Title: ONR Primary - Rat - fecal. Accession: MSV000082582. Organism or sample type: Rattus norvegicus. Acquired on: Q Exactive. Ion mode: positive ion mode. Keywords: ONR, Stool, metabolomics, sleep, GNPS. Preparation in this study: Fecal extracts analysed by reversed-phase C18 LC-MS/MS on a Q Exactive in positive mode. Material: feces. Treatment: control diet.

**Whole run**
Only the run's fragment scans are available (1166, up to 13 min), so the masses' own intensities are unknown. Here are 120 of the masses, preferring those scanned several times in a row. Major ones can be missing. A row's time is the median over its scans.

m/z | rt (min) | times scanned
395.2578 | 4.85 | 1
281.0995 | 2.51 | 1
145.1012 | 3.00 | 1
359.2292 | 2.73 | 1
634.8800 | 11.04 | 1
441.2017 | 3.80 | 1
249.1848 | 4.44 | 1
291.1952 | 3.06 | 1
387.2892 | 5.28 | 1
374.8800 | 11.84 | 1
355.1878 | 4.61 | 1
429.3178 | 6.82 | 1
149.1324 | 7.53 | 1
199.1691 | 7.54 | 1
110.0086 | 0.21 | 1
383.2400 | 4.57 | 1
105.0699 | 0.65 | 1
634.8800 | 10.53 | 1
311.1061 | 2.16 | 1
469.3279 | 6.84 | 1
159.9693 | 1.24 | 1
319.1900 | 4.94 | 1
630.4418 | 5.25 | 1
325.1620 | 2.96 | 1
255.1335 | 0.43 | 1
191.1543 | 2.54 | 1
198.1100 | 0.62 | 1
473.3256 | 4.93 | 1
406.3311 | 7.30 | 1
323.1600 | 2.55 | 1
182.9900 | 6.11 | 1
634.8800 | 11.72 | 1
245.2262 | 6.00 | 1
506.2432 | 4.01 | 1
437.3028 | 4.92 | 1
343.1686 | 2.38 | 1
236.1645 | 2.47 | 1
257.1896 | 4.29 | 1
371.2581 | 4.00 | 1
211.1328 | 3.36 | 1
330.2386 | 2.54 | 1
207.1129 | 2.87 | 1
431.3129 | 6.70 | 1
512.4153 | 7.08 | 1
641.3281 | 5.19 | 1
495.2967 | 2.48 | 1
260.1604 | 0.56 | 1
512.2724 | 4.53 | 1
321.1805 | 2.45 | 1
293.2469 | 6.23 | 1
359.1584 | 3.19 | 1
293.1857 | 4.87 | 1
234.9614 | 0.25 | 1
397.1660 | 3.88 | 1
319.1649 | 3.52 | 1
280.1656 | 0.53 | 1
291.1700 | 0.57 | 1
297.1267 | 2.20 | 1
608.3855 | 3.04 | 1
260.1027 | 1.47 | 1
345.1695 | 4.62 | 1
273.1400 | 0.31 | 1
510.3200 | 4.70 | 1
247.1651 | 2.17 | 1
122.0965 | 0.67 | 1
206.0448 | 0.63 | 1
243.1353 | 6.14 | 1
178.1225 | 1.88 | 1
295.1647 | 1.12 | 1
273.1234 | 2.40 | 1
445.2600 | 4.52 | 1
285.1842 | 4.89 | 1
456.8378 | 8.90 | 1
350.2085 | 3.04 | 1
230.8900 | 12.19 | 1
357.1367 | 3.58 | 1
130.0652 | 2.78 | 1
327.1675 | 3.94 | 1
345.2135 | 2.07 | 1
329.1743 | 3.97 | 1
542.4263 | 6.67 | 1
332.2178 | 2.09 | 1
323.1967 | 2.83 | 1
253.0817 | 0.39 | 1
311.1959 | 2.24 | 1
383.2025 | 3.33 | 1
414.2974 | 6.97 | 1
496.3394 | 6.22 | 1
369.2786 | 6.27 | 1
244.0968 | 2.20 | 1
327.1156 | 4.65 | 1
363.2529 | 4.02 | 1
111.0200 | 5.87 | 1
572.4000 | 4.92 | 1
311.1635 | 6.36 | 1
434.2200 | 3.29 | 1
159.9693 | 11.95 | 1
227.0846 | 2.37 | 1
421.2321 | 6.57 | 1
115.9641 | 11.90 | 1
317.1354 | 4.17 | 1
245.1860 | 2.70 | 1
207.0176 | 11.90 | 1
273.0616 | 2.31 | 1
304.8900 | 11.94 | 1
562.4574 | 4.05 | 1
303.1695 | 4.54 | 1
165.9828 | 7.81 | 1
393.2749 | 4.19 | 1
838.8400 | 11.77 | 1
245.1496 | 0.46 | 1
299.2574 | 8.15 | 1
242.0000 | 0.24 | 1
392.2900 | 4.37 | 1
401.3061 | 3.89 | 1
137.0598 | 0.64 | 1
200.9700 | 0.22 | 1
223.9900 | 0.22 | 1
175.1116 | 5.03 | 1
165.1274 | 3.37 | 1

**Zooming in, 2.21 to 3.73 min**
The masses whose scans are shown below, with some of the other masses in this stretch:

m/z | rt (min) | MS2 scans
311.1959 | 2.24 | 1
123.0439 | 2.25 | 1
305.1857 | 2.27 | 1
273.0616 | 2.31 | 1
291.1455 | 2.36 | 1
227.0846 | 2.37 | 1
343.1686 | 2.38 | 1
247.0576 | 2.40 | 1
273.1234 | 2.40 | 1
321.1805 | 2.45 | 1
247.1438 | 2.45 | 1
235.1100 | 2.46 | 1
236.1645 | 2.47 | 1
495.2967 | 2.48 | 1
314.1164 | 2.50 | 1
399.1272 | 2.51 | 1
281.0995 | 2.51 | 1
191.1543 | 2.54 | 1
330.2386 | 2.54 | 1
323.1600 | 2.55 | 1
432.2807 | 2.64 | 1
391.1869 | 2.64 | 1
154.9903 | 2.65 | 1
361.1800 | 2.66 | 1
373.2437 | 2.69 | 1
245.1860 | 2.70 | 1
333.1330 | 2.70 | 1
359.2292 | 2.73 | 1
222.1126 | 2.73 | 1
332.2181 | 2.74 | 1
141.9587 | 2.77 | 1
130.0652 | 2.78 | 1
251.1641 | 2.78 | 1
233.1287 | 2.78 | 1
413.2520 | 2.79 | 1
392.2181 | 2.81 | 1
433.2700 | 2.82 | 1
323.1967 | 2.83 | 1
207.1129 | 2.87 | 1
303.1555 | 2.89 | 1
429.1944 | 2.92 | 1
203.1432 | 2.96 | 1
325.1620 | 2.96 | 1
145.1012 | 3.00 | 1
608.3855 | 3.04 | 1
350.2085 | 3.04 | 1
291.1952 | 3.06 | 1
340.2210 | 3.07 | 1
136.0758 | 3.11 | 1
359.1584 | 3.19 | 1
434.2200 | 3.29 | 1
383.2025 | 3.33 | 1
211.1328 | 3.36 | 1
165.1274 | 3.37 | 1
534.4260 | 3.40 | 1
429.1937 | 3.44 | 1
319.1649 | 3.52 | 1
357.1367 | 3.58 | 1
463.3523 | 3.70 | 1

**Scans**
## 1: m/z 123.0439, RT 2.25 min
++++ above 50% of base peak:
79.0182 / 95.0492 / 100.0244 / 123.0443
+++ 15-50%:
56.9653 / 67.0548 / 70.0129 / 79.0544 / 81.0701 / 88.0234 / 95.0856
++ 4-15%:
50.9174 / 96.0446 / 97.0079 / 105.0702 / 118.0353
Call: Best ion formula, uncertain: C7H7O2+.

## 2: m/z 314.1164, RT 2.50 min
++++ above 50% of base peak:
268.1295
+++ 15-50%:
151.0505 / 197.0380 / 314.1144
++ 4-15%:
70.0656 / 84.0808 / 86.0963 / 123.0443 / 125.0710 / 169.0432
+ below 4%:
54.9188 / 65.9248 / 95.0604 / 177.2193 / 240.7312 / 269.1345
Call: Candidate ion formulas, none certain: C13H20N3O4S+, score 0.45. By mass alone: 86.0963 C5H12N+, 84.0808 C5H10N+, 70.0656 C4H8N+.

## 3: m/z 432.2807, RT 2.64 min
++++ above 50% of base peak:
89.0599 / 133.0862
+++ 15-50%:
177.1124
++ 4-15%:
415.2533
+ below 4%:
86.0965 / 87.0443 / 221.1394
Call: [M+NH4]+ of C18H38O10, probably Nonaethylene glycol, OCCOCCOCCOCCOCCOCCOCCOCCOCCO. Estimated probability 0.88. Class: Organooxygen compounds.
Possible structures for C18H38O10 [M+NH4]+ (probability):
88% Nonaethylene glycol, OCCOCCOCCOCCOCCOCCOCCOCCOCCO
12% not listed
Peak assignments:
89.0599: C4H9O2+ from *CCOCCO
133.0862: C6H13O3+ from *CCOCCOCCO
177.1124: C8H17O4+ from *CCOCCOCCOCCO
415.2533: C18H39O10+ loss of NH3

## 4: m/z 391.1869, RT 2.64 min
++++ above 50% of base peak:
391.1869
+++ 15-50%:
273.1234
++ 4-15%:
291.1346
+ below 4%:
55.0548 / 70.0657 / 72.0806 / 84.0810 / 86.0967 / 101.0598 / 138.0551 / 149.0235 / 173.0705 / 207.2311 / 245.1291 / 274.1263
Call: Candidate ion formulas, none certain: C20H27N2O6+, score 0.27. By mass alone: 86.0967 C5H12N+, 84.0810 C5H10N+, 70.0657 C4H8N+, 55.0548 C4H7+.

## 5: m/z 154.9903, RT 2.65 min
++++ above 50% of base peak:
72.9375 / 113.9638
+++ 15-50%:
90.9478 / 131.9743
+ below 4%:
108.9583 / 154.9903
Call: Likely inorganic or metal-containing ion. Estimated probability 0.80.

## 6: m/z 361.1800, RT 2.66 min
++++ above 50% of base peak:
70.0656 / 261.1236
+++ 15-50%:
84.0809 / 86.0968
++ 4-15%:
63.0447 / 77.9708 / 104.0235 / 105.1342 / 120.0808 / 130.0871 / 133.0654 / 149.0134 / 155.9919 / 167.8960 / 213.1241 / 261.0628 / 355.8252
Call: By mass alone: 130.0871 C6H12NO2+, 120.0808 C8H10N+, 86.0968 C5H12N+, 84.0809 C5H10N+, 70.0656 C4H8N+, 63.0447 C2H7O2+. Commonly read as 86.0968 (leucine or isoleucine immonium), 84.0809 (lysine or pipecolate immonium), 70.0656 (proline immonium), though other structures fit.

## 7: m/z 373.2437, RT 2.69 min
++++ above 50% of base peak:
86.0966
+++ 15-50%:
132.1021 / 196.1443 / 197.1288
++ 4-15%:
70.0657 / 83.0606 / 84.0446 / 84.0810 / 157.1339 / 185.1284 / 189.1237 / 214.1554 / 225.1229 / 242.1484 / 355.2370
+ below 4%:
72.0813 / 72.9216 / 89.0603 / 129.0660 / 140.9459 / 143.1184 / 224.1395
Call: [M+H]+ of C17H32N4O5; a weak lead is Gln-Leu-Ile, CCC(C)C(NC(=O)C(CC(C)C)NC(=O)C(N)CCC(N)=O)C(=O)O or something close to it. Estimated probability 0.51. Class: Carboxylic acids and derivatives.
Peak assignments:
70.0657: C4H8N+
83.0606: C4H7N2+
84.0446: C4H6NO+
84.0810: C5H10N+
86.0966: C5H12N+
132.1021: C6H14NO2+
157.1339: C8H17N2O+
185.1284: C9H17N2O2+ loss of C8H16N2O3
189.1237: C8H17N2O3+ loss of C9H16N2O2
196.1443: C10H18N3O+ loss of C7H15NO4
197.1288: C10H17N2O2+ loss of C7H16N2O3
214.1554: C10H20N3O2+ loss of C7H13NO3
225.1229: C11H17N2O3+ loss of C6H16N2O2

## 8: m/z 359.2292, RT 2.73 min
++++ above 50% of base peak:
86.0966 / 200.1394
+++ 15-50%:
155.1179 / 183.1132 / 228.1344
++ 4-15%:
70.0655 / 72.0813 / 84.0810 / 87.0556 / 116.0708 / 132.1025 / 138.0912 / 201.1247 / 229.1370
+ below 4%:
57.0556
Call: [M+H]+ of C16H30N4O5; a weak lead is Asn-Leu-Ile, CCC(C)C(NC(=O)C(CC(C)C)NC(=O)C(N)CC(N)=O)C(=O)O or something close to it. Estimated probability 0.52.
Peak assignments:
70.0655: C4H8N+
72.0813: C4H10N+
84.0810: C5H10N+
86.0966: C5H12N+
87.0556: C3H7N2O+
116.0708: C5H10NO2+
132.1025: C6H14NO2+
138.0912: C8H12NO+
155.1179: C8H15N2O+
183.1132: C9H15N2O2+ loss of C7H16N2O3
200.1394: C9H18N3O2+ loss of C7H13NO3
201.1247: C9H17N2O3+ loss of C7H14N2O2
228.1344: C10H18N3O3+ loss of C6H13NO2

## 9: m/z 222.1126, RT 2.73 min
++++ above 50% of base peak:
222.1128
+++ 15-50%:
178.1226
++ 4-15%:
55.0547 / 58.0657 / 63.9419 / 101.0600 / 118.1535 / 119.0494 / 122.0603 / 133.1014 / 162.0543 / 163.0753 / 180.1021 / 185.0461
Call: Best ion formula, uncertain: C12H16NO3+. Estimated probability 0.86.
Peak assignments:
55.0547: C4H7+ loss of C8H9NO3
58.0657: C3H8N+ loss of C9H8O3
101.0600: C5H9O2+ loss of C7H7NO
119.0494: C8H7O+ loss of C4H9NO2
122.0603: C7H8NO+ loss of C5H8O2
133.1014: C10H13+ loss of C2H3NO3
162.0543: C9H8NO2+ loss of C3H8O
163.0753: C10H11O2+ loss of C2H5NO
178.1226: C11H16NO+ loss of CO2
180.1021: C10H14NO2+ loss of C2H2O
222.1128: precursor

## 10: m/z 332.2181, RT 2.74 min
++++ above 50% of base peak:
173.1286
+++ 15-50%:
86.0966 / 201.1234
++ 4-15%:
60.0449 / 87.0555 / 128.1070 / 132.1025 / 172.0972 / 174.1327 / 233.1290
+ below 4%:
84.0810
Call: Ion C15H30N3O5+, likely [M+H]+ of C15H29N3O5; structure open. Estimated probability 0.98.
Possible structures for C15H29N3O5 [M+H]+ (probability):
16% Ser-Ile-Ile, CCC(C)C(NC(=O)C(NC(=O)C(N)CO)C(C)CC)C(=O)O
10% Ser-Ile-Leu, CCC(C)C(NC(=O)C(N)CO)C(=O)NC(CC(C)C)C(=O)O
4% Ser-Leu-Leu, CC(C)CC(NC(=O)C(CC(C)C)NC(=O)C(N)CO)C(=O)O
4% Ser-Leu-Ile, CCC(C)C(NC(=O)C(CC(C)C)NC(=O)C(N)CO)C(=O)O
66% not listed
Peak assignments:
60.0449: C2H6NO+
86.0966: C5H12N+
87.0555: C3H7N2O+
128.1070: C7H14NO+
132.1025: C6H14NO2+
172.0972: C8H14NO3+ loss of C7H16N2O2
173.1286: C8H17N2O2+ loss of C7H13NO3
201.1234: C9H17N2O3+ loss of C6H13NO2
233.1290: C13H17N2O2+

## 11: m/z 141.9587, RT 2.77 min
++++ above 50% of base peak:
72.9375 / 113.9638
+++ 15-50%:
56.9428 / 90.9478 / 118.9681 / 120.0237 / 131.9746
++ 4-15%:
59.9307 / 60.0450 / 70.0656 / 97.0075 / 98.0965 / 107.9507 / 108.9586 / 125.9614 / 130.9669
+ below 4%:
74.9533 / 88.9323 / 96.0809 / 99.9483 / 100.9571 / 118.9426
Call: Likely inorganic or metal-containing ion. Estimated probability 0.80.

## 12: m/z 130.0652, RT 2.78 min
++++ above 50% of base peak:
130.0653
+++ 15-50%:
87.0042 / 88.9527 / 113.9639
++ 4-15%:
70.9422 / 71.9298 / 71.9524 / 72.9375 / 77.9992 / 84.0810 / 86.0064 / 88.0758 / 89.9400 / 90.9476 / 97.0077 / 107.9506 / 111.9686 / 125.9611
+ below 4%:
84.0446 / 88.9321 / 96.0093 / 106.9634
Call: Best ion formula, uncertain: C9H8N+. This ion alone may not settle the call. Some main peaks are unassigned, so the spectrum may be mixed.

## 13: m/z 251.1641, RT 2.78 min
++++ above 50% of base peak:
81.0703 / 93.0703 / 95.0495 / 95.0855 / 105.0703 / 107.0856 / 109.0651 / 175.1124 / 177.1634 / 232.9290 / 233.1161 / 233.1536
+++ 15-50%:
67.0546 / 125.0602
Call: Ion C15H23O3+, likely [M+H]+ of C15H22O3; structure open. Estimated probability 0.77.
Peak assignments:
67.0546: C5H7+ loss of C10H16O3
81.0703: C6H9+ loss of C9H14O3
93.0703: C7H9+ loss of C8H14O3
95.0495: C6H7O+ loss of C9H16O2
95.0855: C7H11+ loss of C8H12O3
105.0703: C8H9+ loss of C7H14O3
107.0856: C8H11+ loss of C7H12O3
109.0651: C7H9O+ loss of C8H14O2
125.0602: C7H9O2+ loss of C8H14O
175.1124: C12H15O+ loss of C3H8O2
177.1634: C13H21+ loss of C2H2O3
233.1536: C15H21O2+ loss of H2O

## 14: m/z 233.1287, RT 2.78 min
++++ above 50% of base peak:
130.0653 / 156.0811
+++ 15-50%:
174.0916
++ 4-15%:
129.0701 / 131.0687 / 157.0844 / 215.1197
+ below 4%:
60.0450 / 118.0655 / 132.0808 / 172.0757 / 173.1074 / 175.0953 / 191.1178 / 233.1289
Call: [M+H]+ of C13H16N2O2; best candidate, uncertain: N-acetyl-l-tryptophanol, CC(=O)NC(CO)Cc1c[nH]c2ccccc12. Estimated probability 0.62.
Possible structures for C13H16N2O2 [M+H]+ (probability):
62% N-acetyl-l-tryptophanol, CC(=O)NC(CO)Cc1c[nH]c2ccccc12
38% not listed
Peak assignments:
129.0701: C10H9+ loss of C3H8N2O2
130.0653: C9H8N+ loss of C4H9NO2
156.0811: C11H10N+ loss of C2H7NO2
174.0916: C11H12NO+ loss of C2H5NO
233.1289: precursor

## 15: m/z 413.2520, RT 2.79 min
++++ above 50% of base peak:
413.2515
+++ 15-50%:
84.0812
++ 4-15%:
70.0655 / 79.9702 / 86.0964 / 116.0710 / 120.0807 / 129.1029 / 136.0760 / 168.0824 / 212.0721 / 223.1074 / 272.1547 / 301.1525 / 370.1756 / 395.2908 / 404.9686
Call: By mass alone: 136.0760 C8H10NO+, 129.1029 C6H13N2O+, 120.0807 C8H10N+, 116.0710 C5H10NO2+, 86.0964 C5H12N+, 84.0812 C5H10N+, 70.0655 C4H8N+. Commonly read as 136.0760 (tyrosine immonium), 120.0807 (phenylalanine immonium), 86.0964 (leucine or isoleucine immonium), though other structures fit.

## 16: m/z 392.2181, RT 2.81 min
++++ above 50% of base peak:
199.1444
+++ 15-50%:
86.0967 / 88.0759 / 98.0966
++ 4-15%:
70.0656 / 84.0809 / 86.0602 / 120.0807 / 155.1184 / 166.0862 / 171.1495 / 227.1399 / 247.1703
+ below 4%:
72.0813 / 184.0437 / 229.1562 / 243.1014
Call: Best ion formula, uncertain: C20H30N3O5+. Estimated probability 0.62.
Peak assignments:
70.0656: C4H8N+
84.0809: C5H10N+
86.0602: C4H8NO+
86.0967: C5H12N+
88.0759: C4H10NO+
98.0966: C6H12N+
120.0807: C8H10N+
155.1184: C8H15N2O+
166.0862: C9H12NO2+
171.1495: C9H19N2O+
199.1444: C10H19N2O2+ loss of C10H11NO3
227.1399: C11H19N2O3+ loss of C9H11NO2
247.1703: C16H23O2+ loss of C4H7N3O3

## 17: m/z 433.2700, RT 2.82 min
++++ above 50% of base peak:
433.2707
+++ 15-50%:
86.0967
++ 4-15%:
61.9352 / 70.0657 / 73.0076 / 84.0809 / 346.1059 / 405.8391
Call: Candidate ion formulas, none certain: C24H37N2O5+, score 0.19. By mass alone: 86.0967 C5H12N+, 84.0809 C5H10N+, 70.0657 C4H8N+. Commonly read as 86.0967 (leucine or isoleucine immonium), 84.0809 (lysine or pipecolate immonium), 70.0657 (proline immonium), though other structures fit.

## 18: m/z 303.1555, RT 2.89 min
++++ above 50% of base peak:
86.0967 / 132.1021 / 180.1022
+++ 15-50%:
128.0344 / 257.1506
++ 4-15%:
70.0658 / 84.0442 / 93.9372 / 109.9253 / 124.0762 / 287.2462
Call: Ion C13H23N2O6+, likely [M+H]+ of C13H22N2O6; structure open. Estimated probability 0.76. Class: Carboxylic acids and derivatives.
Peak assignments:
70.0658: C4H8N+
84.0442: C4H6NO+
86.0967: C5H12N+
124.0762: C7H10NO+ loss of C6H13NO5
128.0344: C5H6NO3+ loss of C8H17NO3
132.1021: C6H14NO2+ loss of C7H9NO4
180.1022: C10H14NO2+ loss of C3H9NO4
257.1506: C12H21N2O4+ loss of CH2O2

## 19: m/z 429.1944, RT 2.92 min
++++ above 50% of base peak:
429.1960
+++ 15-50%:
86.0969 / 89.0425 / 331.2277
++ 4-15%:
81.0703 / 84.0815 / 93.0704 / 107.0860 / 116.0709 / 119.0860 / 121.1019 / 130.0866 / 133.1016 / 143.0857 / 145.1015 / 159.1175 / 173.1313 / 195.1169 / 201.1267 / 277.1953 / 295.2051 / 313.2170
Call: Candidate ion formulas, none certain: C22H29N4O3S+, score 0.16. By mass alone: 159.1175 C12H15+, 145.1015 C11H13+, 143.0857 C11H11+, 133.1016 C10H13+, 130.0866 C6H12NO2+, 121.1019 C9H13+, 119.0860 C9H11+, 116.0709 C5H10NO2+, 107.0860 C8H11+, 93.0704 C7H9+, 86.0969 C5H12N+, 84.0815 C5H10N+, 81.0703 C6H9+. Commonly read as 86.0969 (leucine or isoleucine immonium), 84.0815 (lysine or pipecolate immonium), though other structures fit.

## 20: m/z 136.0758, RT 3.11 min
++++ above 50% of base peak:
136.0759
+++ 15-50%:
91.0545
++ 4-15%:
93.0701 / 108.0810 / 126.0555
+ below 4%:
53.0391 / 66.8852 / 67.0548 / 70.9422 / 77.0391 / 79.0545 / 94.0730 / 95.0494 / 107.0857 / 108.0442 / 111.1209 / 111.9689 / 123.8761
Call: Ion formula C8H10NO+; adduct and structure open. Estimated probability 1.00.
Peak assignments:
53.0391: C4H5+ loss of C4H5NO
67.0548: C5H7+ loss of C3H3NO
77.0391: C6H5+ loss of C2H5NO
79.0545: C6H7+ loss of C2H3NO
91.0545: C7H7+ loss of CH3NO
93.0701: C7H9+ loss of HNCO
95.0494: C6H7O+ loss of C2H3N
108.0442: C6H6NO+ loss of C2H4
108.0810: C7H10N+ loss of CO
136.0759: precursor

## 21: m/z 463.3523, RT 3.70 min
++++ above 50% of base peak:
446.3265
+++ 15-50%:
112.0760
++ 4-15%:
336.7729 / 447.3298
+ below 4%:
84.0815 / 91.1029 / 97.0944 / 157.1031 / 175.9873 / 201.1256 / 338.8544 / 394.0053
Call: Candidate ion formulas, none certain: C27H47N2O4+, score 0.94. Assuming C27H47N2O4+: assigned ions: 446.3265 C27H44NO4+, 112.0760 C6H10NO+. Mass differences fit NH3 to 446.3265.

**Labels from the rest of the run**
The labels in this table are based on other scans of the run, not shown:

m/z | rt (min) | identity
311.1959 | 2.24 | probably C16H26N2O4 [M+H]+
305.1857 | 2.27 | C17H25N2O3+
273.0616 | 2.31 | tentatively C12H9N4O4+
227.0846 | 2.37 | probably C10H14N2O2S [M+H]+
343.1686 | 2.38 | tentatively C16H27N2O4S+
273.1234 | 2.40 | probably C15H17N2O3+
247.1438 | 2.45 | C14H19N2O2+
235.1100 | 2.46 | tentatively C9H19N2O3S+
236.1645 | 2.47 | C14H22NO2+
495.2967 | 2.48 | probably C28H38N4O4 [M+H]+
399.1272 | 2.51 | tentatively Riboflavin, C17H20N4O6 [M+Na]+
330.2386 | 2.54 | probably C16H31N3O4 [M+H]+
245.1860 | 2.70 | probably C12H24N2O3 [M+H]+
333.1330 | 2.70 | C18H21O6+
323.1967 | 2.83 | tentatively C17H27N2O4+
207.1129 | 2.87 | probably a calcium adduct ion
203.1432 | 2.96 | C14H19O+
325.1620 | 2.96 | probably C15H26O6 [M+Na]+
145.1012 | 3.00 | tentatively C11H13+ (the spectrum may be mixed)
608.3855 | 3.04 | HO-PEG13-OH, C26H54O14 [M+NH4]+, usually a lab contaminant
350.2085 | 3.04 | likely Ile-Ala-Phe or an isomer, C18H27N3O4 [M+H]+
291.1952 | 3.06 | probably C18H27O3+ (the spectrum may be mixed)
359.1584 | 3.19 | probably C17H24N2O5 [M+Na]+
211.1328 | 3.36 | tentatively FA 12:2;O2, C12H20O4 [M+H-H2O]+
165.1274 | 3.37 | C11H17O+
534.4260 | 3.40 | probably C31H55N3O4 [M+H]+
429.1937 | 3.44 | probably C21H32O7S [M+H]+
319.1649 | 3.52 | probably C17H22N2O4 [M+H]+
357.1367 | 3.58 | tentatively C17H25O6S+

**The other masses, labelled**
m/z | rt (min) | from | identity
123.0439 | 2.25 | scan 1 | tentatively C7H7O2+
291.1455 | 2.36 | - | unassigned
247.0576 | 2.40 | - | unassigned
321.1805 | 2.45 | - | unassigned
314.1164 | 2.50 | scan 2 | unassigned
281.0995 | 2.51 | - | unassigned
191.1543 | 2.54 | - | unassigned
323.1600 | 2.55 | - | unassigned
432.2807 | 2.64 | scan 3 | likely Nonaethylene glycol, C18H38O10 [M+NH4]+, usually a lab contaminant
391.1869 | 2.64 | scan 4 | unassigned
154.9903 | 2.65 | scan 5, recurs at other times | probably an inorganic or metal-containing ion (perhaps background, or a peak's tail)
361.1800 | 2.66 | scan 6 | unassigned
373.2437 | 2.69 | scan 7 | tentatively Gln-Leu-Ile or an isomer, C17H32N4O5 [M+H]+
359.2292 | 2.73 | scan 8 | tentatively Asn-Leu-Ile or an isomer, C16H30N4O5 [M+H]+
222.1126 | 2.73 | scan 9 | tentatively C12H16NO3+
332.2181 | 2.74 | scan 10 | probably C15H29N3O5 [M+H]+
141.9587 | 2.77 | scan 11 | probably an inorganic or metal-containing ion
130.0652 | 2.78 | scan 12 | tentatively C9H8N+ (the spectrum may be mixed)
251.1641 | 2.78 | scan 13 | probably C15H22O3 [M+H]+
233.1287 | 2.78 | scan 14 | tentatively N-acetyl-l-tryptophanol, C13H16N2O2 [M+H]+
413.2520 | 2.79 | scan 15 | unassigned
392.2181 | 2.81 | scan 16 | tentatively C20H30N3O5+
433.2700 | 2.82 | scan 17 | unassigned
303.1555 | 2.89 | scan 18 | probably C13H22N2O6 [M+H]+
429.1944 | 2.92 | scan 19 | unassigned
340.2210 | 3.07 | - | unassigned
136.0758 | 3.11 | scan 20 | C8H10NO+
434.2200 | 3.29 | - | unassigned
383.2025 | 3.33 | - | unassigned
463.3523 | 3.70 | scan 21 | unassigned